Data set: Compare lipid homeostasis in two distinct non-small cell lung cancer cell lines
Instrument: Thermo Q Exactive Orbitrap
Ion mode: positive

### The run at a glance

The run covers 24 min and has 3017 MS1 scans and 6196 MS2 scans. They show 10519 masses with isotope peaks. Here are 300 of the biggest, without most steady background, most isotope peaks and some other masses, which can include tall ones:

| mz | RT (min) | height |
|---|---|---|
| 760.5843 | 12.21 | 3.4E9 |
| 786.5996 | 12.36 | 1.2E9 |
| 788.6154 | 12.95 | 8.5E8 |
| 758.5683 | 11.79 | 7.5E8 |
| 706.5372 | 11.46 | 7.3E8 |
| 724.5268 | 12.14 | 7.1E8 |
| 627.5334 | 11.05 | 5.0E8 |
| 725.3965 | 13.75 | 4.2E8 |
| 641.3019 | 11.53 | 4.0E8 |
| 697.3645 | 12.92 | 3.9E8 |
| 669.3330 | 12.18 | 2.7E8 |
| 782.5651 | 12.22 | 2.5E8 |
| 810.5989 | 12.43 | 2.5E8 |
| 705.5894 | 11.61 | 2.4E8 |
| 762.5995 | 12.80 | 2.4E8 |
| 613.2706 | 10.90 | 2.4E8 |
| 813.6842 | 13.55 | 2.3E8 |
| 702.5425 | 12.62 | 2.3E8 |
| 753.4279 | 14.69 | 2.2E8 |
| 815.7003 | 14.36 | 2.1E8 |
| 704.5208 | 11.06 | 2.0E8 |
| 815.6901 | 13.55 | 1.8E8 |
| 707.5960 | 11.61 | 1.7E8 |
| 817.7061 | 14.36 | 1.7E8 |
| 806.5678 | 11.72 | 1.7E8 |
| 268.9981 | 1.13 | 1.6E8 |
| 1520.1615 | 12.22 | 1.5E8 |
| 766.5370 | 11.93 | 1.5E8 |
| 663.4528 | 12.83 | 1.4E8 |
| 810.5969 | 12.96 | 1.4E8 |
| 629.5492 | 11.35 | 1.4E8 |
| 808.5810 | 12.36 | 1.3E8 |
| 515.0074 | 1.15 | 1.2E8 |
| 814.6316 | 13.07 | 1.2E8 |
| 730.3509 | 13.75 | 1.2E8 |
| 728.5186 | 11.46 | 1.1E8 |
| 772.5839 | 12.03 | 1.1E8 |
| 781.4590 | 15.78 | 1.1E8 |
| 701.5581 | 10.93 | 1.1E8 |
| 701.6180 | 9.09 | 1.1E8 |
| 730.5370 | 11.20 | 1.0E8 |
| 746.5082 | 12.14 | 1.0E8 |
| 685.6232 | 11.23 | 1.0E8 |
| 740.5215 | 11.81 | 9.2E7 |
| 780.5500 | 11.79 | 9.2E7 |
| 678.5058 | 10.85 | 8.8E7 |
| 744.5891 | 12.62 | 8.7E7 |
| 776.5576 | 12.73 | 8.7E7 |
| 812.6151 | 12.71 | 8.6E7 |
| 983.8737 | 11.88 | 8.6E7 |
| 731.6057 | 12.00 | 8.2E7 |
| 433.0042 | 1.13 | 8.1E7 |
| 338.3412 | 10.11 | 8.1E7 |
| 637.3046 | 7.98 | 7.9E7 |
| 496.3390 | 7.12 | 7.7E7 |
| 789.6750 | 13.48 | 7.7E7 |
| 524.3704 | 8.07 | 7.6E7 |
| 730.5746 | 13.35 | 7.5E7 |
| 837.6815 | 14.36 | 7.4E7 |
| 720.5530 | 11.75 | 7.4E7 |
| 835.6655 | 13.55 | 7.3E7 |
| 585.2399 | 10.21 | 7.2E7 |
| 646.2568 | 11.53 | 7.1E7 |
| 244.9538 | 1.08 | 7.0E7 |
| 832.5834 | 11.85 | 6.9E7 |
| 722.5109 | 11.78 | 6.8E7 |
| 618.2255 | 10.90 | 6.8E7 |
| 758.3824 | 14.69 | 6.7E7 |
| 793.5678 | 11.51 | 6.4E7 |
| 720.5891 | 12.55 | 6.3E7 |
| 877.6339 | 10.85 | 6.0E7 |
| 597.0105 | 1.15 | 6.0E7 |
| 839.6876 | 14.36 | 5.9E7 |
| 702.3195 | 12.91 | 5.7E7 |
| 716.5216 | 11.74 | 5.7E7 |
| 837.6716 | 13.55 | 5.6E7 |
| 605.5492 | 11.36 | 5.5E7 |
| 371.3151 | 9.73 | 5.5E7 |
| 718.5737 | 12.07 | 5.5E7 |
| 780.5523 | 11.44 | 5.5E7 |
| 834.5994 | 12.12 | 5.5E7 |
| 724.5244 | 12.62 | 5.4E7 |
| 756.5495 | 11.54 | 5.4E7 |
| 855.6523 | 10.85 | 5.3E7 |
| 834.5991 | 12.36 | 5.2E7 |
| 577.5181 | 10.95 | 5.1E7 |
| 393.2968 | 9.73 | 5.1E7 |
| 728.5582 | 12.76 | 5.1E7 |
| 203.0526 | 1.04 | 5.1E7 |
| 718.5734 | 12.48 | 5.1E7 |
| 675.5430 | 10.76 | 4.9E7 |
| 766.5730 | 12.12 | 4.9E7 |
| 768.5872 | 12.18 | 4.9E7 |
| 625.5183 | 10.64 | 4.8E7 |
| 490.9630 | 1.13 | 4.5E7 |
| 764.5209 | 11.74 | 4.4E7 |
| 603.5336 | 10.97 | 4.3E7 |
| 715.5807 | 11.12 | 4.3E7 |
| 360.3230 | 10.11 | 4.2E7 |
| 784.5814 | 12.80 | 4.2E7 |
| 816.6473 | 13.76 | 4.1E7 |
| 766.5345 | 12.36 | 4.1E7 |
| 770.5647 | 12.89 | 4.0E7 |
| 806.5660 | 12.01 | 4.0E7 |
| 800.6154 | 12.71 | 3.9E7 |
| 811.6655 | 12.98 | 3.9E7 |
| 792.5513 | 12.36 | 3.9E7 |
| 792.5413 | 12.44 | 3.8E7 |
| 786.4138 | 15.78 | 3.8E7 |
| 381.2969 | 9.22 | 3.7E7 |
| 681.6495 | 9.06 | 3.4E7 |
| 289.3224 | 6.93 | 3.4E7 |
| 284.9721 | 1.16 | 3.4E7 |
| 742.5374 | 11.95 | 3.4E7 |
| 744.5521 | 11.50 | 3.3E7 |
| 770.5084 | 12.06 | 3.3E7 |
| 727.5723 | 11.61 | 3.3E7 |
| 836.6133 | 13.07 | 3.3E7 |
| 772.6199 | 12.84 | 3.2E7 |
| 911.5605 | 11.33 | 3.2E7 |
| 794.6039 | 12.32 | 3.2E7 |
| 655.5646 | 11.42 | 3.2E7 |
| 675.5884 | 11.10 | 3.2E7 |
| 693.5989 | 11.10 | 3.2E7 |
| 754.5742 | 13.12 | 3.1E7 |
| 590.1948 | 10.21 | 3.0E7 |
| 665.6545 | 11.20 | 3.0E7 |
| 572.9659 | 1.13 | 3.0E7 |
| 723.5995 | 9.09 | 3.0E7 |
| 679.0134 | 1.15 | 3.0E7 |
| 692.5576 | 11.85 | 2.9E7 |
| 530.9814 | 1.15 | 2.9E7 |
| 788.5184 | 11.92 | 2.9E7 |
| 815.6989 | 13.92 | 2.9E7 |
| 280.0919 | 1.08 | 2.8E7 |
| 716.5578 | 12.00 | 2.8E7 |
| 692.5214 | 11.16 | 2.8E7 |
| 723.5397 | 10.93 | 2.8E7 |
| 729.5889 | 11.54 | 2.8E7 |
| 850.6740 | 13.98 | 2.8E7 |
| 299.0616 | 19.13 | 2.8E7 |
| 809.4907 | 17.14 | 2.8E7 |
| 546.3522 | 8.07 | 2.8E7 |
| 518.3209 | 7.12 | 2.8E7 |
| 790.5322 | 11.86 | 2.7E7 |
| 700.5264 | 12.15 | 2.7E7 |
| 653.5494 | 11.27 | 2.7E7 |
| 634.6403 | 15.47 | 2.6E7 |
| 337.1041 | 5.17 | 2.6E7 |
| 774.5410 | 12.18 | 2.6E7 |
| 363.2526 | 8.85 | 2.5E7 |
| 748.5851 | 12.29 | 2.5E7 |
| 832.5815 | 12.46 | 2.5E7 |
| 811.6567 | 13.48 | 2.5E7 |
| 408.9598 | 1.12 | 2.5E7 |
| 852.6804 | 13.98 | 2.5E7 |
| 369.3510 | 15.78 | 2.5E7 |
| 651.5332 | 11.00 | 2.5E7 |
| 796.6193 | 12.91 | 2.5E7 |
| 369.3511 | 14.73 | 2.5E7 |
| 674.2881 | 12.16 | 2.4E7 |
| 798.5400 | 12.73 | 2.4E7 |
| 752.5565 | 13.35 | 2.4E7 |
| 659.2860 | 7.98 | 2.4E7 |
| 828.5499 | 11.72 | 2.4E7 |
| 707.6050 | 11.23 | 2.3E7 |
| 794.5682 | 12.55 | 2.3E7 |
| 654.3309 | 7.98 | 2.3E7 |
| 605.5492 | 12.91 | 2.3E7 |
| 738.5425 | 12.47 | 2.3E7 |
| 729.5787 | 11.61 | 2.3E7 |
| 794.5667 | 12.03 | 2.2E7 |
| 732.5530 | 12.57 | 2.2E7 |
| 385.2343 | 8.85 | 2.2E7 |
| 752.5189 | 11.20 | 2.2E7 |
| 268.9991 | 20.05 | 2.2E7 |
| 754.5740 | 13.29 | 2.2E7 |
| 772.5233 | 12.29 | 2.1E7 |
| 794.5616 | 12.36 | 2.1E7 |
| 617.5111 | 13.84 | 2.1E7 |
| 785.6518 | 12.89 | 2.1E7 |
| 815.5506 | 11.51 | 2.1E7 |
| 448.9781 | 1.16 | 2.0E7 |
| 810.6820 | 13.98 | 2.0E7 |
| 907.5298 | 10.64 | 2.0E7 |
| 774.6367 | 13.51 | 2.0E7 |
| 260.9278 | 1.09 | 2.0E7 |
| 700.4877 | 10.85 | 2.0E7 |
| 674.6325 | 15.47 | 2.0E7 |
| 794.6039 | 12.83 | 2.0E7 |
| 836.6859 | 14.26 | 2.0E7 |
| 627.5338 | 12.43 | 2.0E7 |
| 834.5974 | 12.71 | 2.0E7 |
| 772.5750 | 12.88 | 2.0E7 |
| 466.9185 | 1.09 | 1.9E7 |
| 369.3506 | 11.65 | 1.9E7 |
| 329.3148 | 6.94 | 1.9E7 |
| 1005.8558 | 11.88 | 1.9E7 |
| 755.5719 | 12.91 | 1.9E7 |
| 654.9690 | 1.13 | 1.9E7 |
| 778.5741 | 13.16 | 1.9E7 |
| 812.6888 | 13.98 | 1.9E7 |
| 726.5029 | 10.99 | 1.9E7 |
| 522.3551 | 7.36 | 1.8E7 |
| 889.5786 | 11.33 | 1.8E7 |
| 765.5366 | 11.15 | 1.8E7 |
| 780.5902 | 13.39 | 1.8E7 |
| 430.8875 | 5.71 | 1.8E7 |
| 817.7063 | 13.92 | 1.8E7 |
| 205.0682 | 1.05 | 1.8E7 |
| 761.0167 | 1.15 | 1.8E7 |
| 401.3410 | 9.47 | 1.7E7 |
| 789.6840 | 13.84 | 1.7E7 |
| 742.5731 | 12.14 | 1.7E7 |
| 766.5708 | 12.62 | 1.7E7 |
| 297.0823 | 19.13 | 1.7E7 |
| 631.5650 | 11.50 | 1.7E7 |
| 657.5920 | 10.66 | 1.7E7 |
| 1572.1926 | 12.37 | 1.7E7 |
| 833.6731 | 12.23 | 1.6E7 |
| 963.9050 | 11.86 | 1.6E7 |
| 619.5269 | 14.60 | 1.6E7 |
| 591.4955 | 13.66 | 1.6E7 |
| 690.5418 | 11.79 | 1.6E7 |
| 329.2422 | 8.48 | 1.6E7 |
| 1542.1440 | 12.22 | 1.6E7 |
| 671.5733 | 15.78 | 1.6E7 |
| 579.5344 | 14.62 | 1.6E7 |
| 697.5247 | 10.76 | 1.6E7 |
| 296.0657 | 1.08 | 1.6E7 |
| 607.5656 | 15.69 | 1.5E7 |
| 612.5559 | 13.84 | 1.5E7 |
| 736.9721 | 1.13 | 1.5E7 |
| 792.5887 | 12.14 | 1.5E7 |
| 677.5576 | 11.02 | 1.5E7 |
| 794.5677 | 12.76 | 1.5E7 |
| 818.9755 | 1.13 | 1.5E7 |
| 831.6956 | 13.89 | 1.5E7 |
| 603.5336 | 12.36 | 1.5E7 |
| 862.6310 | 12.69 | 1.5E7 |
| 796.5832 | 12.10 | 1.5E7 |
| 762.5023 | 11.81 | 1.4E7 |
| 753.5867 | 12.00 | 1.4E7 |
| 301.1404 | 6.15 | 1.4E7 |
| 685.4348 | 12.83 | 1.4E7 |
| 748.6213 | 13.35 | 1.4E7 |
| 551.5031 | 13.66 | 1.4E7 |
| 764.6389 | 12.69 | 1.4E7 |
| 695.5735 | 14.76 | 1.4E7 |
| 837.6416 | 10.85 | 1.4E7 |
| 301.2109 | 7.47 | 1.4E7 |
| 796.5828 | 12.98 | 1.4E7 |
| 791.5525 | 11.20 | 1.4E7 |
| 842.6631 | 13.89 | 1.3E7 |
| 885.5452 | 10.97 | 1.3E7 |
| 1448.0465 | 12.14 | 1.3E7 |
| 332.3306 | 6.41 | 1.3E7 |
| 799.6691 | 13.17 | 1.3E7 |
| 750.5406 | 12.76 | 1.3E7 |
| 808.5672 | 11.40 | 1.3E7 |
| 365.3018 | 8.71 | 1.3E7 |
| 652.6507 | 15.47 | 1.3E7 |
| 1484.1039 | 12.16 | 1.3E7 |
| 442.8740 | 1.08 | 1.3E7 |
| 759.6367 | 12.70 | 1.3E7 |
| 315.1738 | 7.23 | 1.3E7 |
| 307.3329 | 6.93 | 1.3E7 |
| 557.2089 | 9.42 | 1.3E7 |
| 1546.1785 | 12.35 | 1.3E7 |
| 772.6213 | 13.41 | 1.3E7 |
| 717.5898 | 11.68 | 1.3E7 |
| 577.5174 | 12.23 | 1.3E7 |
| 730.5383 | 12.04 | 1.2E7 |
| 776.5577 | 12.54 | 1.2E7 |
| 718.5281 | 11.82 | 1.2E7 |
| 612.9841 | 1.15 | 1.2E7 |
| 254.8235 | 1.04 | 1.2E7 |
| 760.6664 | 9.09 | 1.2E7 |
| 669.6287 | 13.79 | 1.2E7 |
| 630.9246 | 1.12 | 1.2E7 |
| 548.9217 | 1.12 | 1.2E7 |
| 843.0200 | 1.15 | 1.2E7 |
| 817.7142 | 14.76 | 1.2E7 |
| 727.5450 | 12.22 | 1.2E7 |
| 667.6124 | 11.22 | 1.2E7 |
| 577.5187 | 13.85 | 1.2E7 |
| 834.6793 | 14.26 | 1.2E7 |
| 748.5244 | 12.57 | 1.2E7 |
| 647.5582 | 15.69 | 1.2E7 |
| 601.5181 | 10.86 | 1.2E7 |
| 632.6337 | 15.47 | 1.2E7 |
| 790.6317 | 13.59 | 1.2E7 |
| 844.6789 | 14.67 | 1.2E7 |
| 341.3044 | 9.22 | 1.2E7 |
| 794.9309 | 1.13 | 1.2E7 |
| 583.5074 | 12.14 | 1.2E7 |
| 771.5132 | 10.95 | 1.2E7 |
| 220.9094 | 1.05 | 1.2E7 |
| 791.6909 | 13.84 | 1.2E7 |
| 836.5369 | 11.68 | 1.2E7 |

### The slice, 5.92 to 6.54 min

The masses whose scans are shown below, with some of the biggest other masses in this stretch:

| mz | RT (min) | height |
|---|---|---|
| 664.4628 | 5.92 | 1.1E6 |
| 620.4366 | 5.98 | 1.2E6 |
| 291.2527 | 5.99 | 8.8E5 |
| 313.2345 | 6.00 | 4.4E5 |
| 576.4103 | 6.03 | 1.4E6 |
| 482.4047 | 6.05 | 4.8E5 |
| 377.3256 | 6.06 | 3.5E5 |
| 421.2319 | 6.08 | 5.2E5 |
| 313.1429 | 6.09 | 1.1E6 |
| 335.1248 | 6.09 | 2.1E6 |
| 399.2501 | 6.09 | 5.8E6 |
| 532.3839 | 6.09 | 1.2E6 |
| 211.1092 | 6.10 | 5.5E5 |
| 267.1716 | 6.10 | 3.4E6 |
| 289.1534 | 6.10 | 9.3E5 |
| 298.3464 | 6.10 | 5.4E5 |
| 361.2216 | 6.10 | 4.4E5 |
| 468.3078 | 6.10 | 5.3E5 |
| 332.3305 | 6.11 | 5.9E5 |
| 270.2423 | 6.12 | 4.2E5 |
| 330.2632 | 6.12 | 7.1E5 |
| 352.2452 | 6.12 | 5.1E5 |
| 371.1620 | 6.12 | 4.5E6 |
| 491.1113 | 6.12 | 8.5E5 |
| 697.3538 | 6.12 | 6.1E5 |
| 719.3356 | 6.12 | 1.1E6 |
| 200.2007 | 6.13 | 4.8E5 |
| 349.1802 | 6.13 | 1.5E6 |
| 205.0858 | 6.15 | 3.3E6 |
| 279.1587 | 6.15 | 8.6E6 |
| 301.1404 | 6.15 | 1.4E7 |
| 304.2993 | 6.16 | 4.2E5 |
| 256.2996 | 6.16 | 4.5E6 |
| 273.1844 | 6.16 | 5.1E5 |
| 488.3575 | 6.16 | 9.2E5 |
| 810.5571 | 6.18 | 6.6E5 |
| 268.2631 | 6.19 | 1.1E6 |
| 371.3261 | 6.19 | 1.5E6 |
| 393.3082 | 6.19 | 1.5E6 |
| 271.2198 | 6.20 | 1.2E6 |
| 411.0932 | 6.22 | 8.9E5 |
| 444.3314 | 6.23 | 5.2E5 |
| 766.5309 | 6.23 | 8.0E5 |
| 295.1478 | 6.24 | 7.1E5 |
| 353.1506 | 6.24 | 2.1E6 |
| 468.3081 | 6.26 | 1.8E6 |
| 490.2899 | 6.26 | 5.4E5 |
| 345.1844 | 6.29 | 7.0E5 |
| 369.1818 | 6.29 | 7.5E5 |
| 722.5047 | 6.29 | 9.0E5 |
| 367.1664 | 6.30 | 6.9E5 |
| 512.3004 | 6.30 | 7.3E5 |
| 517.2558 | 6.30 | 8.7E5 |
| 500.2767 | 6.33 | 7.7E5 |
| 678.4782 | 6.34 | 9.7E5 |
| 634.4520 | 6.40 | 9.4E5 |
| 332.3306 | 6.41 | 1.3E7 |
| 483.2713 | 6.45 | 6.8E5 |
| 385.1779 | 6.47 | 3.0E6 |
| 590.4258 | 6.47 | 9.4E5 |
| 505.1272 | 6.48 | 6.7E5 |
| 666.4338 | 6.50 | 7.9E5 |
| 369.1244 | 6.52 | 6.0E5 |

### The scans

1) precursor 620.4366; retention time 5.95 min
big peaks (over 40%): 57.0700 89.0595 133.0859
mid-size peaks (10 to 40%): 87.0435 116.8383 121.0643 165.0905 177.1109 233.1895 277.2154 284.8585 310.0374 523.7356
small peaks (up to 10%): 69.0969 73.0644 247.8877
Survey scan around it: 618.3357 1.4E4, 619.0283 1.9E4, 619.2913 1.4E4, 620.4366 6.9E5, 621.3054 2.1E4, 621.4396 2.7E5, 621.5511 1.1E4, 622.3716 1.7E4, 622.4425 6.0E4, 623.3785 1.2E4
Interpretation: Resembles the [M+NH4]+ spectrum of Nonoxynol-9 (CCCCCCCCCc1ccc(OCCOCCOCCOCCOCCOCCOCCOCCOCCO)cc1, m/z 634.4525); the precursor differs by -CH2. That gives C32H58O10 ([M+NH4]+). Treat the relationship as a lead only.
Peak assignments: 57.0700 = C4H9+ | 87.0435 = C4H7O2+ | 89.0595 = C4H9O2+ | 121.0643 = C8H9O+ | 133.0859 = C6H13O3+ | 165.0905 = C10H13O2+ | 177.1109 = C8H17O4+ | 233.1895 = C16H25O+ | 277.2154 = C18H29O2+

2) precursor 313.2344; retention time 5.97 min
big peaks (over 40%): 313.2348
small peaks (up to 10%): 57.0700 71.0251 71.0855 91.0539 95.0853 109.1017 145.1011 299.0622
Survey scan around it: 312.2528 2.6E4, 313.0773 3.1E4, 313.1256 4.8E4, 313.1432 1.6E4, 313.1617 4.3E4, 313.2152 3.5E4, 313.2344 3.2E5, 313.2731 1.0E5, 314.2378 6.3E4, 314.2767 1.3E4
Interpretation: The ion is C16H34NaO4+. Likely class: Organooxygen compounds. This ion alone may not settle the call.
Peak assignments: 57.0700 = C4H9+ | 71.0855 = C5H11+ | 91.0539 = C7H7+ | 95.0853 = C7H11+ | 109.1017 = C8H13+ | 313.2348 = C16H34NaO4+ (precursor)

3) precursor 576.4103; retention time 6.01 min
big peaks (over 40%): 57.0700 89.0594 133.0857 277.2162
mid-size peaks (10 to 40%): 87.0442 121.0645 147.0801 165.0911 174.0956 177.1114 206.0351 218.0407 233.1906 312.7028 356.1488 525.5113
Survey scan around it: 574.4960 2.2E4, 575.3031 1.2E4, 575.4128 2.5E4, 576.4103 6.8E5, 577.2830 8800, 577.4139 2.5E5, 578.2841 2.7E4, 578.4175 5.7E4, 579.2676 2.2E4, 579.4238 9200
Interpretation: [M+NH4]+ of C30H54O9; best candidate, uncertain: Anapoe-X-114, CC(C)(C)CC(C)(C)c1ccc(OCCOCCOCCOCCOCCOCCOCCOCCO)cc1.
Peak assignments: 57.0700 = C4H9+ | 87.0442 = C4H7O2+ | 89.0594 = C4H9O2+ | 121.0645 = C8H9O+ | 133.0857 = C6H13O3+ | 147.0801 = C10H11O+ | 165.0911 = C10H13O2+ | 177.1114 = C8H17O4+ | 218.0407 = C8H10O7+• | 277.2162 = C18H29O2+
Structure candidates for C30H54O9 [M+NH4]+, most likely first: Anapoe-X-114, CC(C)(C)CC(C)(C)c1ccc(OCCOCCOCCOCCOCCOCCOCCOCCO)cc1, p=0.51 | CCCCCCCCc1ccc(OCCOCCOCCOCCOCCOCCOCCOCCO)cc1, p=0.11 | not listed, p=0.38

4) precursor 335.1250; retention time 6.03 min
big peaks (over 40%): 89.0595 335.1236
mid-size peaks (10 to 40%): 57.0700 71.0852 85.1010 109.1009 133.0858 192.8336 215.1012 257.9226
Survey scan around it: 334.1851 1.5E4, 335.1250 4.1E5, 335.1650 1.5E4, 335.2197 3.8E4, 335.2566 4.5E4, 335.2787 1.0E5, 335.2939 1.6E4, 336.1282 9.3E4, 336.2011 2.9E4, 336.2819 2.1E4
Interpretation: C19H20NaO4+; most likely C19H20O4 as [M+Na]+. No structure assigned. This ion alone may not settle the call.
Peak assignments: 57.0700 = C4H9+ | 71.0852 = C5H11+ | 85.1010 = C6H13+ | 109.1009 = C8H13+ | 335.1236 = C19H20NaO4+ (precursor)

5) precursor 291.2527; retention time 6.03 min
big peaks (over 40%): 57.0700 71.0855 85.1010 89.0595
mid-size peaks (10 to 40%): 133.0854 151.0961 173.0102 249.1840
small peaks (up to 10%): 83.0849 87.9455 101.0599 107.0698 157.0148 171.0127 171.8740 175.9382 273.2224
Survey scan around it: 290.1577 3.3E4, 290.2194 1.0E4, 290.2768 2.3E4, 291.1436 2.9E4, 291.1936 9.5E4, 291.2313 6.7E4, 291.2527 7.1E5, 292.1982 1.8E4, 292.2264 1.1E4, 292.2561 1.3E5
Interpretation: [M+H]+ of C16H34O4; a weak lead is 2-[2-(2-decoxyethoxy)ethoxy]ethanol, CCCCCCCCCCOCCOCCOCCO or something close to it. Likely class: Organooxygen compounds.
Peak assignments: 57.0700 = C4H9+ | 71.0855 = C5H11+ | 83.0849 = C6H11+ | 85.1010 = C6H13+ | 107.0698 = C4H11O3+ | 151.0961 = C6H15O4+

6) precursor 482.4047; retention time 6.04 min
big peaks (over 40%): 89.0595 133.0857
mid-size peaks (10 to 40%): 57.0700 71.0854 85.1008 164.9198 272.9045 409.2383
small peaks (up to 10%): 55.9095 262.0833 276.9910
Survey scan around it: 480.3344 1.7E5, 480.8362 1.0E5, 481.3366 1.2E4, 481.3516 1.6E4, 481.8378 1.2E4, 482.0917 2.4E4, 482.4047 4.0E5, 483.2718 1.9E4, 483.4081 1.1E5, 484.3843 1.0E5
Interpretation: C25H56NO7+; most likely C25H52O7 as [M+NH4]+. No structure assigned. Likely class: Organooxygen compounds.
Peak assignments: 57.0700 = C4H9+ | 71.0854 = C5H11+ | 85.1008 = C6H13+

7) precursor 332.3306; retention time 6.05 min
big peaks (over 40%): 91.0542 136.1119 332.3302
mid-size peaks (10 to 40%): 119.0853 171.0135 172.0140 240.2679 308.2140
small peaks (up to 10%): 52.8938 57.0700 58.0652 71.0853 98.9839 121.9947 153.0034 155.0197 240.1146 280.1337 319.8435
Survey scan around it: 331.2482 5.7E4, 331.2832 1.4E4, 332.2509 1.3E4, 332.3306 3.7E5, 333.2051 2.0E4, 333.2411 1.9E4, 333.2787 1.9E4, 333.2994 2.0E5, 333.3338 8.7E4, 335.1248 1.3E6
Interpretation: [M]+ of C23H42N; a weak lead is Benzyl-dimethyl-tetradecylammonium, CCCCCCCCCCCCCC[N+](C)(C)Cc1ccccc1 or something close to it. Likely class: Benzene and substituted derivatives.
Peak assignments: 57.0700 = C4H9+ | 58.0652 = C3H8N+ | 71.0853 = C5H11+ | 91.0542 = C7H7+ | 119.0853 = C9H11+ | 136.1119 = C9H14N+ | 240.2679 = C16H34N+ (C7H8 lost) | 332.3302 = C23H42N+ (precursor)
Structure candidates, most likely first: Benzyl-dimethyl-tetradecylammonium, CCCCCCCCCCCCCC[N+](C)(C)Cc1ccccc1 as [M]+, p=0.14 | N-(1-phenylpropan-2-yl)tetradecan-1-amine, CCCCCCCCCCCCCCNC(C)Cc1ccccc1 as [M+H]+, p=0.04 | not listed, p=0.82

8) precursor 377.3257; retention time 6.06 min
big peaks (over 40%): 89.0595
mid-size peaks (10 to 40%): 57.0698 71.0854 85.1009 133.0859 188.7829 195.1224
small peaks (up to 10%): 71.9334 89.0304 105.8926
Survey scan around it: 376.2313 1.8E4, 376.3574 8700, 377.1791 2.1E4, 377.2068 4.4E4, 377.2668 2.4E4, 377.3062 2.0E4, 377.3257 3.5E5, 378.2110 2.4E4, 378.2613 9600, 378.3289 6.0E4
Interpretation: [M+H]+ of C21H44O5; a weak lead is 2-[2-[2-(2-tridecoxyethoxy)ethoxy]ethoxy]ethanol, CCCCCCCCCCCCCOCCOCCOCCOCCO or something close to it. Likely class: Organooxygen compounds.
Peak assignments: 57.0698 = C4H9+ | 71.0854 = C5H11+ | 85.1009 = C6H13+ | 195.1224 = C8H19O5+
Structure candidates for C21H44O5 [M+H]+, most likely first: 2-[2-[2-(2-tridecoxyethoxy)ethoxy]ethoxy]ethanol, CCCCCCCCCCCCCOCCOCCOCCOCCO, p=0.34 | not listed, p=0.66

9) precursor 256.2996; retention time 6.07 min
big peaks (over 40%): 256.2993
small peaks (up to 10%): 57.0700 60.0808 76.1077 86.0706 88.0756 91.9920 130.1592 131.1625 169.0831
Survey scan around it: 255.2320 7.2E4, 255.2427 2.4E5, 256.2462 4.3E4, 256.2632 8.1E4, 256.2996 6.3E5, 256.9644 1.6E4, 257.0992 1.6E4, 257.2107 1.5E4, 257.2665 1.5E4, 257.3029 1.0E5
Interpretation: The ion is C17H38N+. A better scan would help confirm this.

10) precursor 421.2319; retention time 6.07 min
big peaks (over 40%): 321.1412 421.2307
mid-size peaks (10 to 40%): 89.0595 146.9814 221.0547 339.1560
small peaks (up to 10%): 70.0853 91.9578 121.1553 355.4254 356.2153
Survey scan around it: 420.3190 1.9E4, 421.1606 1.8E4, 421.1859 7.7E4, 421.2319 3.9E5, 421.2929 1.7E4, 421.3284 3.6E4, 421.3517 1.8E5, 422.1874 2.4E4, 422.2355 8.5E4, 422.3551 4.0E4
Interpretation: [M+Na]+ of C18H39O7P; best candidate, uncertain: Tri(butoxyethyl)phosphate, CCCCOCCOP(=O)(OCCOCCCC)OCCOCCCC.

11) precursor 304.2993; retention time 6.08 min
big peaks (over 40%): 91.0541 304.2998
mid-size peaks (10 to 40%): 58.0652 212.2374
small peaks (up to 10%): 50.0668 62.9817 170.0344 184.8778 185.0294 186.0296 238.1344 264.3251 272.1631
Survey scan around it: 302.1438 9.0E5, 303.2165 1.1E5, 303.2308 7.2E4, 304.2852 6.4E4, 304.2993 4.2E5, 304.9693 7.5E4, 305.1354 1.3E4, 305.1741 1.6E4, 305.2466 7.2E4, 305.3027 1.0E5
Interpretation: [M]+ of C21H38N; a weak lead is Benzododecinium, CCCCCCCCCCCC[N+](C)(C)Cc1ccccc1 or something close to it. Likely class: Benzene and substituted derivatives. A better scan would help confirm this.
Peak assignments: 58.0652 = C3H8N+ | 91.0541 = C7H7+ | 212.2374 = C14H30N+ (C7H8 lost) | 304.2998 = C21H38N+ (precursor)

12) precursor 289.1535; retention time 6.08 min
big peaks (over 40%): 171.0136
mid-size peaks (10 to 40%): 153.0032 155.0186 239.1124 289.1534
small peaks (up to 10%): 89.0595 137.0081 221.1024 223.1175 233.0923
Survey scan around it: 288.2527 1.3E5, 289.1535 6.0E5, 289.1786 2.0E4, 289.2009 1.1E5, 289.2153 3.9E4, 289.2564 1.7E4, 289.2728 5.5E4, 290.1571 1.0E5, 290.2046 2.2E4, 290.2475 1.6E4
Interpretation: The ion is C12H27NaO4P+. This ion alone may not settle the call. Much of the strong signal is not assigned to this ion.

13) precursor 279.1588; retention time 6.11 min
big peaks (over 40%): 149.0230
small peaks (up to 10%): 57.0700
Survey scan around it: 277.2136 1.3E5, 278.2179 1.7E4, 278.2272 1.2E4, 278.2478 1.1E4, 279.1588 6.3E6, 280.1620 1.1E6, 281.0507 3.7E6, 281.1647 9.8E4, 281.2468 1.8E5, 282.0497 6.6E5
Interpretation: [M+H]+ of C16H22O4; a weak lead is Dibutyl phthalate, CCCCOC(=O)c1ccccc1C(=O)OCCCC or something close to it. Likely class: Benzene and substituted derivatives.
Peak assignments: 57.0700 = C4H9+ | 149.0230 = C8H5O3+
Structure candidates for C16H22O4 [M+H]+, most likely first: Dibutyl phthalate, CCCCOC(=O)c1ccccc1C(=O)OCCCC, p=0.41 | Diisobutyl phthalate, CC(C)COC(=O)c1ccccc1C(=O)OCC(C)C, p=0.11 | Octyl hydrogen phthalate, CCCCCCCCOC(=O)c1ccccc1C(=O)O, p=0.07 | MEHP, CCCCC(CC)COC(=O)c1ccccc1C(=O)O, p=0.04 | not listed, p=0.37

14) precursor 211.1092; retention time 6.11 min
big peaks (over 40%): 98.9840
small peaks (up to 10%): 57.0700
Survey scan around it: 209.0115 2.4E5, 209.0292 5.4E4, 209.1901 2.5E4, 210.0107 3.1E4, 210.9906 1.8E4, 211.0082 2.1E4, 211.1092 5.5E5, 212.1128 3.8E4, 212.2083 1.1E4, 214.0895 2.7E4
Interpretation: [M+H]+ of C8H19O4P; best candidate, uncertain: Di-n-butyl phosphate, CCCCOP(=O)(O)OCCCC. Likely class: Organic phosphoric acids and derivatives.
Peak assignments: 98.9840 = H4O4P+
Structure candidates for C8H19O4P [M+H]+, most likely first: Di-n-butyl phosphate, CCCCOP(=O)(O)OCCCC, p=0.62 | bis(2-methylpropyl) hydrogen phosphate, CC(C)COP(=O)(O)OCC(C)C, p=0.05 | not listed, p=0.33

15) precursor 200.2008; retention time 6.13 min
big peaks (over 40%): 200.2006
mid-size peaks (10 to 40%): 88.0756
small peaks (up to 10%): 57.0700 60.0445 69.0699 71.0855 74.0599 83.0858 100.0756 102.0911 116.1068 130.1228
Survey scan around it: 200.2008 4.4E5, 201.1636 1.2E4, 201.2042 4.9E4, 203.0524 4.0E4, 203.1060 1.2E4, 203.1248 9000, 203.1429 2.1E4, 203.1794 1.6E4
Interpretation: [M+H]+ of C12H25NO; probably Dodecanamide, CCCCCCCCCCCC(N)=O or a near isomer. Likely class: Fatty Acyls.
Peak assignments: 57.0700 = C4H9+ | 60.0445 = C2H6NO+ | 69.0699 = C5H9+ | 71.0855 = C5H11+ | 74.0599 = C3H8NO+ | 83.0858 = C6H11+ | 88.0756 = C4H10NO+ | 100.0756 = C5H10NO+ | 102.0911 = C5H12NO+ (C7H14 lost) | 116.1068 = C6H14NO+ (C6H12 lost) | 130.1228 = C7H16NO+ (C5H10 lost) | 200.2006 = C12H26NO+ (precursor)

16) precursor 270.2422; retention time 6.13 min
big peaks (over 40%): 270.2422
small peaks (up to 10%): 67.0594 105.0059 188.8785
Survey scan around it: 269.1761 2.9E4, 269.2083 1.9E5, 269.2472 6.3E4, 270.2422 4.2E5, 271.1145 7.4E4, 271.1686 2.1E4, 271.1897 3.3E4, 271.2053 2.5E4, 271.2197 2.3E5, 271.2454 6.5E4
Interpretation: Best ion formula, uncertain: C16H32NO2+.

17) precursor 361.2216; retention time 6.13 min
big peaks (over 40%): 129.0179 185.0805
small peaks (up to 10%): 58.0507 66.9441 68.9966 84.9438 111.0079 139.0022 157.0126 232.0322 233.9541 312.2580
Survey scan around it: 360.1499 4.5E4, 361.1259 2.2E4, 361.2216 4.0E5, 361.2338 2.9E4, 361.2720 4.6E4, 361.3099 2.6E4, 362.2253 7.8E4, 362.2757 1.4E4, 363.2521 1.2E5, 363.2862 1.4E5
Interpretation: C18H32O7, seen as [M+H]+. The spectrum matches Tributyl citrate, CCCCOC(=O)CC(O)(CC(=O)OCCCC)C(=O)OCCCC (MSI level 2). (Organic acids and derivatives / Carboxylic acids and derivatives).
Peak assignments: 68.9966 = C3HO2+ | 111.0079 = C5H3O3+ | 129.0179 = C5H5O4+ | 157.0126 = C6H5O5+ | 185.0805 = C9H13O4+

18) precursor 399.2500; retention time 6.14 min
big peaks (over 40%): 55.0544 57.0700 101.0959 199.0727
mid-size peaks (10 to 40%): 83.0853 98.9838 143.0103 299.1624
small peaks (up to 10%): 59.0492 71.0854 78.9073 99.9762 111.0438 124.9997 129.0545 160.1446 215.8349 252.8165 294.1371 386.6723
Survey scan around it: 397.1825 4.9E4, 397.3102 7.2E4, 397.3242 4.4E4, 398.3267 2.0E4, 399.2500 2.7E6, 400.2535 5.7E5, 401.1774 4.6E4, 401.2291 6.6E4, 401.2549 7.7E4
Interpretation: Appears at about the same time as scan 10, and together they fit one molecule, C18H39O7P, as [M+Na]+ there and [M+H]+ here. [M+H]+ of C18H39O7P: Tri(butoxyethyl)phosphate, CCCCOCCOP(=O)(OCCOCCCC)OCCOCCCC. Likely class: Organic phosphoric acids and derivatives.
Peak assignments: 55.0544 = C4H7+ | 57.0700 = C4H9+ | 59.0492 = C3H7O+ | 83.0853 = C6H11+ | 98.9838 = H4O4P+ | 101.0959 = C6H13O+ | 111.0438 = C6H7O2+ | 124.9997 = C2H6O4P+ | 129.0545 = C6H9O3+ | 143.0103 = C2H8O5P+ | 199.0727 = C6H16O5P+ | 299.1624 = C12H28O6P+
Structure candidates for C18H39O7P [M+H]+, most likely first: Tri(butoxyethyl)phosphate, CCCCOCCOP(=O)(OCCOCCCC)OCCOCCCC, p=0.96 | not listed, p=0.04

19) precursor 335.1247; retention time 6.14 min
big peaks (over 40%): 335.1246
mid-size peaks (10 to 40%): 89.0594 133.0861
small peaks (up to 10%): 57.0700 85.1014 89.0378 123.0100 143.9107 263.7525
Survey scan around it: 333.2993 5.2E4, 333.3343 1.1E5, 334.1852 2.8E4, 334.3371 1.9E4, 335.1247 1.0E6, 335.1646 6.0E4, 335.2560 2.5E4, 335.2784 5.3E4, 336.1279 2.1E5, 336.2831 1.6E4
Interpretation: C19H20NaO4+; most likely C19H20O4 as [M+Na]+. No structure assigned. This ion alone may not settle the call.
Peak assignments: 57.0700 = C4H9+ | 85.1014 = C6H13+ | 89.0378 = C7H5+ | 335.1246 = C19H20NaO4+ (precursor)

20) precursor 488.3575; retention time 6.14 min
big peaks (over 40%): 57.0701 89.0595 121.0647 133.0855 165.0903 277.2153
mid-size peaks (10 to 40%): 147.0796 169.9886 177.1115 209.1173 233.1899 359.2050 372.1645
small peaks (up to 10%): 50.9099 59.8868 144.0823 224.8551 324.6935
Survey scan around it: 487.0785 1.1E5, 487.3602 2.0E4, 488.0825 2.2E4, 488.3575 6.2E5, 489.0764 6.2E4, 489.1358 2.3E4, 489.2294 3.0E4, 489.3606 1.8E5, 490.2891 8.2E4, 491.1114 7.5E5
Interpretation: [M+NH4]+ of C26H46O7, probably CC(C)(C)CC(C)(C)c1ccc(OCCOCCOCCOCCOCCOCCO)cc1. Likely class: Benzene and substituted derivatives.
Peak assignments: 57.0701 = C4H9+ | 121.0647 = C8H9O+ | 147.0796 = C10H11O+ | 165.0903 = C10H13O2+ | 209.1173 = C12H17O3+ | 233.1899 = C16H25O+ | 359.2050 = C18H31O7+
Structure candidates for C26H46O7 [M+NH4]+, most likely first: CC(C)(C)CC(C)(C)c1ccc(OCCOCCOCCOCCOCCOCCO)cc1, p=0.76 | not listed, p=0.24

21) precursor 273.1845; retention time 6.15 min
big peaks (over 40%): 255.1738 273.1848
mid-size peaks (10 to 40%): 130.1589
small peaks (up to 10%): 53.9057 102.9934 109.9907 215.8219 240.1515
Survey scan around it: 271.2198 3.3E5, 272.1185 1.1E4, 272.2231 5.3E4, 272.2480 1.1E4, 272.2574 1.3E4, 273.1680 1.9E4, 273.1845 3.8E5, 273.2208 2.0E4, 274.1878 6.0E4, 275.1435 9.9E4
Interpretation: [M+H]+ of C18H24O2; best candidate, uncertain: Galaxolidone, CC1COC(=O)c2cc3c(cc21)C(C)(C)C(C)C3(C)C.
Peak assignments: 255.1738 = C18H23O+ (H2O lost) | 273.1848 = C18H25O2+ (precursor)
Structure candidates for C18H24O2 [M+H]+, most likely first: Galaxolidone, CC1COC(=O)c2cc3c(cc21)C(C)(C)C(C)C3(C)C, p=0.51 | not listed, p=0.49

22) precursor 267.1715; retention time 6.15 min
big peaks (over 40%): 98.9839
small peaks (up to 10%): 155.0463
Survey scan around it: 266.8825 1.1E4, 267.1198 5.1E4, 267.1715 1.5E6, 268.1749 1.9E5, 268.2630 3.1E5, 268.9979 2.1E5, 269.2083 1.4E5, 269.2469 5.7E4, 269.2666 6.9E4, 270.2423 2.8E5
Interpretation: [M+H]+ of C12H27O4P: Tributyl phosphate, CCCCOP(=O)(OCCCC)OCCCC. Likely class: Organic phosphoric acids and derivatives.
Peak assignments: 98.9839 = H4O4P+ | 155.0463 = C4H12O4P+
Structure candidates for C12H27O4P [M+H]+, most likely first: Tributyl phosphate, CCCCOP(=O)(OCCCC)OCCCC, p=0.91 | not listed, p=0.09

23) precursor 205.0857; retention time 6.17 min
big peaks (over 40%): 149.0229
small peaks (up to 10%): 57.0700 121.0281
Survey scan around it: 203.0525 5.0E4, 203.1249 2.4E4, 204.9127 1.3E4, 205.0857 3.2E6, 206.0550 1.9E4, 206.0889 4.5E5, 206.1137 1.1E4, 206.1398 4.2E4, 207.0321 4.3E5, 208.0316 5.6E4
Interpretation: The ion is C12H13O3+.
Peak assignments: 57.0700 = C4H9+ | 149.0229 = C8H5O3+ (C4H8 lost)

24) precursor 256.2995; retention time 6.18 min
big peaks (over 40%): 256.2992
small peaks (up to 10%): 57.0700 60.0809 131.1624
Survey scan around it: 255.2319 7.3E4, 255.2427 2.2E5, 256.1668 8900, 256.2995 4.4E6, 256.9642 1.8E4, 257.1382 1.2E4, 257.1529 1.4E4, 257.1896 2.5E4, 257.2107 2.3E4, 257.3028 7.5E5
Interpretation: The ion is C17H38N+. Likely class: Organonitrogen compounds.
Peak assignments: 57.0700 = C4H9+ | 60.0809 = C3H10N+ | 256.2992 = C17H38N+ (precursor)

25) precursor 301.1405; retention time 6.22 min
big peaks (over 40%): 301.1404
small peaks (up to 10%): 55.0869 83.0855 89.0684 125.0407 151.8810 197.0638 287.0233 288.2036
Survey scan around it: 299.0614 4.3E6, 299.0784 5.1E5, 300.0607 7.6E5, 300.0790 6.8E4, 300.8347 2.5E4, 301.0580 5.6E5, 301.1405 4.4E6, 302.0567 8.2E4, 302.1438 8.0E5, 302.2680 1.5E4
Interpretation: Comes out with scan 13, and together they fit one molecule, C16H22O4, as [M+H]+ there and [M+Na]+ here. The ion is then C16H22NaO4+.

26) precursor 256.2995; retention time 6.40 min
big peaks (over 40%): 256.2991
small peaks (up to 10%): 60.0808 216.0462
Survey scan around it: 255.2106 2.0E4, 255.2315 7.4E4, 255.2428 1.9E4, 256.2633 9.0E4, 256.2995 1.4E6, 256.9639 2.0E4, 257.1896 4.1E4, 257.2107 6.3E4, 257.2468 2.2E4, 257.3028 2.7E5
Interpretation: The ion is C17H38N+. Likely class: Organonitrogen compounds. A better scan would help confirm this.
Peak assignments: 60.0808 = C3H10N+ | 256.2991 = C17H38N+ (precursor)
Structure candidates for C17H38N [M]+, most likely first: Trimethyltetradecylammonium, CCCCCCCCCCCCCC[N+](C)(C)C, p=0.43 | not listed, p=0.57

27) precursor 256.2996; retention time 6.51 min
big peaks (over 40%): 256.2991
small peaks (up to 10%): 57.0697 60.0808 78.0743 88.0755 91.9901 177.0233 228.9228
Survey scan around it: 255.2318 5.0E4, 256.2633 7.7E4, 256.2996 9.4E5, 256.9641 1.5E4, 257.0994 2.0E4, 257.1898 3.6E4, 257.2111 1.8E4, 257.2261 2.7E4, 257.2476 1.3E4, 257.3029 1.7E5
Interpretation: [M]+ of C17H38N; a weak lead is Trimethyltetradecylammonium, CCCCCCCCCCCCCC[N+](C)(C)C or something close to it. Likely class: Organonitrogen compounds.
Peak assignments: 57.0697 = C4H9+ | 60.0808 = C3H10N+ | 256.2991 = C17H38N+ (precursor)

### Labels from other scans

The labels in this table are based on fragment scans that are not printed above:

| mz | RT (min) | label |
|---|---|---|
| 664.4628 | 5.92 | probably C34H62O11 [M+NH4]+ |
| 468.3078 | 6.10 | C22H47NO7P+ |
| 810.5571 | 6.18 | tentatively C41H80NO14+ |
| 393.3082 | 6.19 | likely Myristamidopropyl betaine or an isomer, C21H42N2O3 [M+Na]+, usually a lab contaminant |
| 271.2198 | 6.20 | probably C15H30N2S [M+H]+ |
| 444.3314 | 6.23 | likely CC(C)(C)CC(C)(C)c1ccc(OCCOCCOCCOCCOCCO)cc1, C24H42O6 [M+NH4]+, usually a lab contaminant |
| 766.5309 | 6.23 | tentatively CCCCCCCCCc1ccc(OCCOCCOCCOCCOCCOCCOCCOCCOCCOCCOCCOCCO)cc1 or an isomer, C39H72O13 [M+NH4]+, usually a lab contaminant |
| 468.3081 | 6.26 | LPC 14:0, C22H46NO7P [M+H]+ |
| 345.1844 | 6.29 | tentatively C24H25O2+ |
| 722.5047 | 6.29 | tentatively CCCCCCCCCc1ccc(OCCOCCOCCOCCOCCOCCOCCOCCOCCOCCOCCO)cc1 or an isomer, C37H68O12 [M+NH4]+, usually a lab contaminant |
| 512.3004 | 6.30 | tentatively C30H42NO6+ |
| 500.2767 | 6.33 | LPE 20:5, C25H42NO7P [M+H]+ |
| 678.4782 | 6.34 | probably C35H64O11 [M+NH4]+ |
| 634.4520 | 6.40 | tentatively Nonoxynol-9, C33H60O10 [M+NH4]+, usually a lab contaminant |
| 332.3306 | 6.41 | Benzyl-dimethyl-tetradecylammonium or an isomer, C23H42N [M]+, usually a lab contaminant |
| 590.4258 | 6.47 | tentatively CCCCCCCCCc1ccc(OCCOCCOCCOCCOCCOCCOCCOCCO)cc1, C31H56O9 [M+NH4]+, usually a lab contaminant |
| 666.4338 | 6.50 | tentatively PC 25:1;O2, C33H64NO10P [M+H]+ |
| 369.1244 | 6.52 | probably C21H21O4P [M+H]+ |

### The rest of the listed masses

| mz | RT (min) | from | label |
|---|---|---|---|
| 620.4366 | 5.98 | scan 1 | probably C32H58O10 [M+NH4]+ |
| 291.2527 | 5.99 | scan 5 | tentatively 2-[2-(2-decoxyethoxy)ethoxy]ethanol or an isomer, C16H34O4 [M+H]+, usually a lab contaminant |
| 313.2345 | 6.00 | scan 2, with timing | probably [M+Na]+ of the molecule that gives 291.2527 (tentatively 2-[2-(2-decoxyethoxy)ethoxy]ethanol or an isomer), usually a lab contaminant |
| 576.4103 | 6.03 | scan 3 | tentatively Anapoe-X-114, C30H54O9 [M+NH4]+, usually a lab contaminant |
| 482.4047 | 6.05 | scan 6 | probably C25H52O7 [M+NH4]+ |
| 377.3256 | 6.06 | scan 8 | tentatively 2-[2-[2-(2-tridecoxyethoxy)ethoxy]ethoxy]ethanol or an isomer, C21H44O5 [M+H]+, usually a lab contaminant |
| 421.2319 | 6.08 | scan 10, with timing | probably [M+Na]+ of the molecule that gives 399.2501 (Tri(butoxyethyl)phosphate), usually a lab contaminant |
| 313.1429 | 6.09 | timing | probably [M+H]+ of the molecule that gives 335.1248 (C19H20O4) |
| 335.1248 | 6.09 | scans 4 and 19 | probably C19H20O4 [M+Na]+ |
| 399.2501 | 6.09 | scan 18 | Tri(butoxyethyl)phosphate, C18H39O7P [M+H]+, usually a lab contaminant |
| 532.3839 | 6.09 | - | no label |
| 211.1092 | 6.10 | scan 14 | tentatively Di-n-butyl phosphate, C8H19O4P [M+H]+, usually a lab contaminant |
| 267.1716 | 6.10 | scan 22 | Tributyl phosphate, C12H27O4P [M+H]+, usually a lab contaminant |
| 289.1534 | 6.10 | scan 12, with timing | probably [M+Na]+ of the molecule that gives 267.1716 (Tributyl phosphate), usually a lab contaminant |
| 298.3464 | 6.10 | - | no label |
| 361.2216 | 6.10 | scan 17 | putatively Tributyl citrate, C18H32O7 [M+H]+, usually a lab contaminant |
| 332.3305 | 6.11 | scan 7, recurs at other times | tentatively Benzyl-dimethyl-tetradecylammonium or an isomer, C23H42N [M]+, usually a lab contaminant (perhaps background, or a peak's tail) |
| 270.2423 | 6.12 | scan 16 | tentatively C16H32NO2+ |
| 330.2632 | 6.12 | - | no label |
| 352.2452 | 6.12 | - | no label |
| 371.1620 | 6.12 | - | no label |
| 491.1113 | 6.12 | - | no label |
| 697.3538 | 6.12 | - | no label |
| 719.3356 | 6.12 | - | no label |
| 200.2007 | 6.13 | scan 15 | likely Dodecanamide or an isomer, C12H25NO [M+H]+, usually a lab contaminant |
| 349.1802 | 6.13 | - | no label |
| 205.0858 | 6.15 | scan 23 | C12H13O3+ |
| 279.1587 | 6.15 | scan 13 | tentatively Dibutyl phthalate or an isomer, C16H22O4 [M+H]+, usually a lab contaminant |
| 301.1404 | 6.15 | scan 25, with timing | probably [M+Na]+ of the molecule that gives 279.1587 (tentatively Dibutyl phthalate or an isomer), usually a lab contaminant |
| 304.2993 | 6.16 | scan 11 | tentatively Benzododecinium or an isomer, C21H38N [M]+, usually a lab contaminant |
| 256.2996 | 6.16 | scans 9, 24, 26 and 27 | tentatively Trimethyltetradecylammonium or an isomer, C17H38N [M]+, usually a lab contaminant |
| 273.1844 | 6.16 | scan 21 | tentatively Galaxolidone, C18H24O2 [M+H]+, usually a lab contaminant |
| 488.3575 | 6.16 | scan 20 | likely CC(C)(C)CC(C)(C)c1ccc(OCCOCCOCCOCCOCCOCCO)cc1, C26H46O7 [M+NH4]+, usually a lab contaminant |
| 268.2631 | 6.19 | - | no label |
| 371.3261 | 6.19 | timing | probably [M+H]+ of the molecule that gives 393.3082 (likely Myristamidopropyl betaine or an isomer), usually a lab contaminant |
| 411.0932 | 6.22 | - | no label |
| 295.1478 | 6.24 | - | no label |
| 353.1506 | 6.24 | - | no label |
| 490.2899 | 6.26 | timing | probably [M+Na]+ of the molecule that gives 468.3081 (LPC 14:0) |
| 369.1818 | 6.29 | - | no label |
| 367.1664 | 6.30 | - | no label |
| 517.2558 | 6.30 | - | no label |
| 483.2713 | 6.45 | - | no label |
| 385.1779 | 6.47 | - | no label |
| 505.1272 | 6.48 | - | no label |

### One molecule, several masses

- At 5.99 min, 2 masses probably come from one molecule, tentatively 2-[2-(2-decoxyethoxy)ethoxy]ethanol or an isomer (C16H34O4), usually a lab contaminant: 291.2527 [M+H]+ and 313.2345 [M+Na]+.
- At 6.09 min, 2 masses probably come from one molecule, Tri(butoxyethyl)phosphate (C18H39O7P), usually a lab contaminant: 399.2501 [M+H]+ and 421.2319 [M+Na]+.
- At 6.09 min, 2 masses probably come from one molecule, C19H20O4: 335.1248 [M+Na]+ and 313.1429 [M+H]+.
- At 6.10 min, 2 masses probably come from one molecule, Tributyl phosphate (C12H27O4P), usually a lab contaminant: 267.1716 [M+H]+ and 289.1534 [M+Na]+.
- At 6.15 min, 2 masses probably come from one molecule, tentatively Dibutyl phthalate or an isomer (C16H22O4), usually a lab contaminant: 279.1587 [M+H]+ and 301.1404 [M+Na]+.
- At 6.19 min, 2 masses probably come from one molecule, likely Myristamidopropyl betaine or an isomer (C21H42N2O3), usually a lab contaminant: 393.3082 [M+Na]+ and 371.3261 [M+H]+.
- At 6.26 min, 2 masses probably come from one molecule, LPC 14:0 (C22H46NO7P): 468.3081 [M+H]+ and 490.2899 [M+Na]+.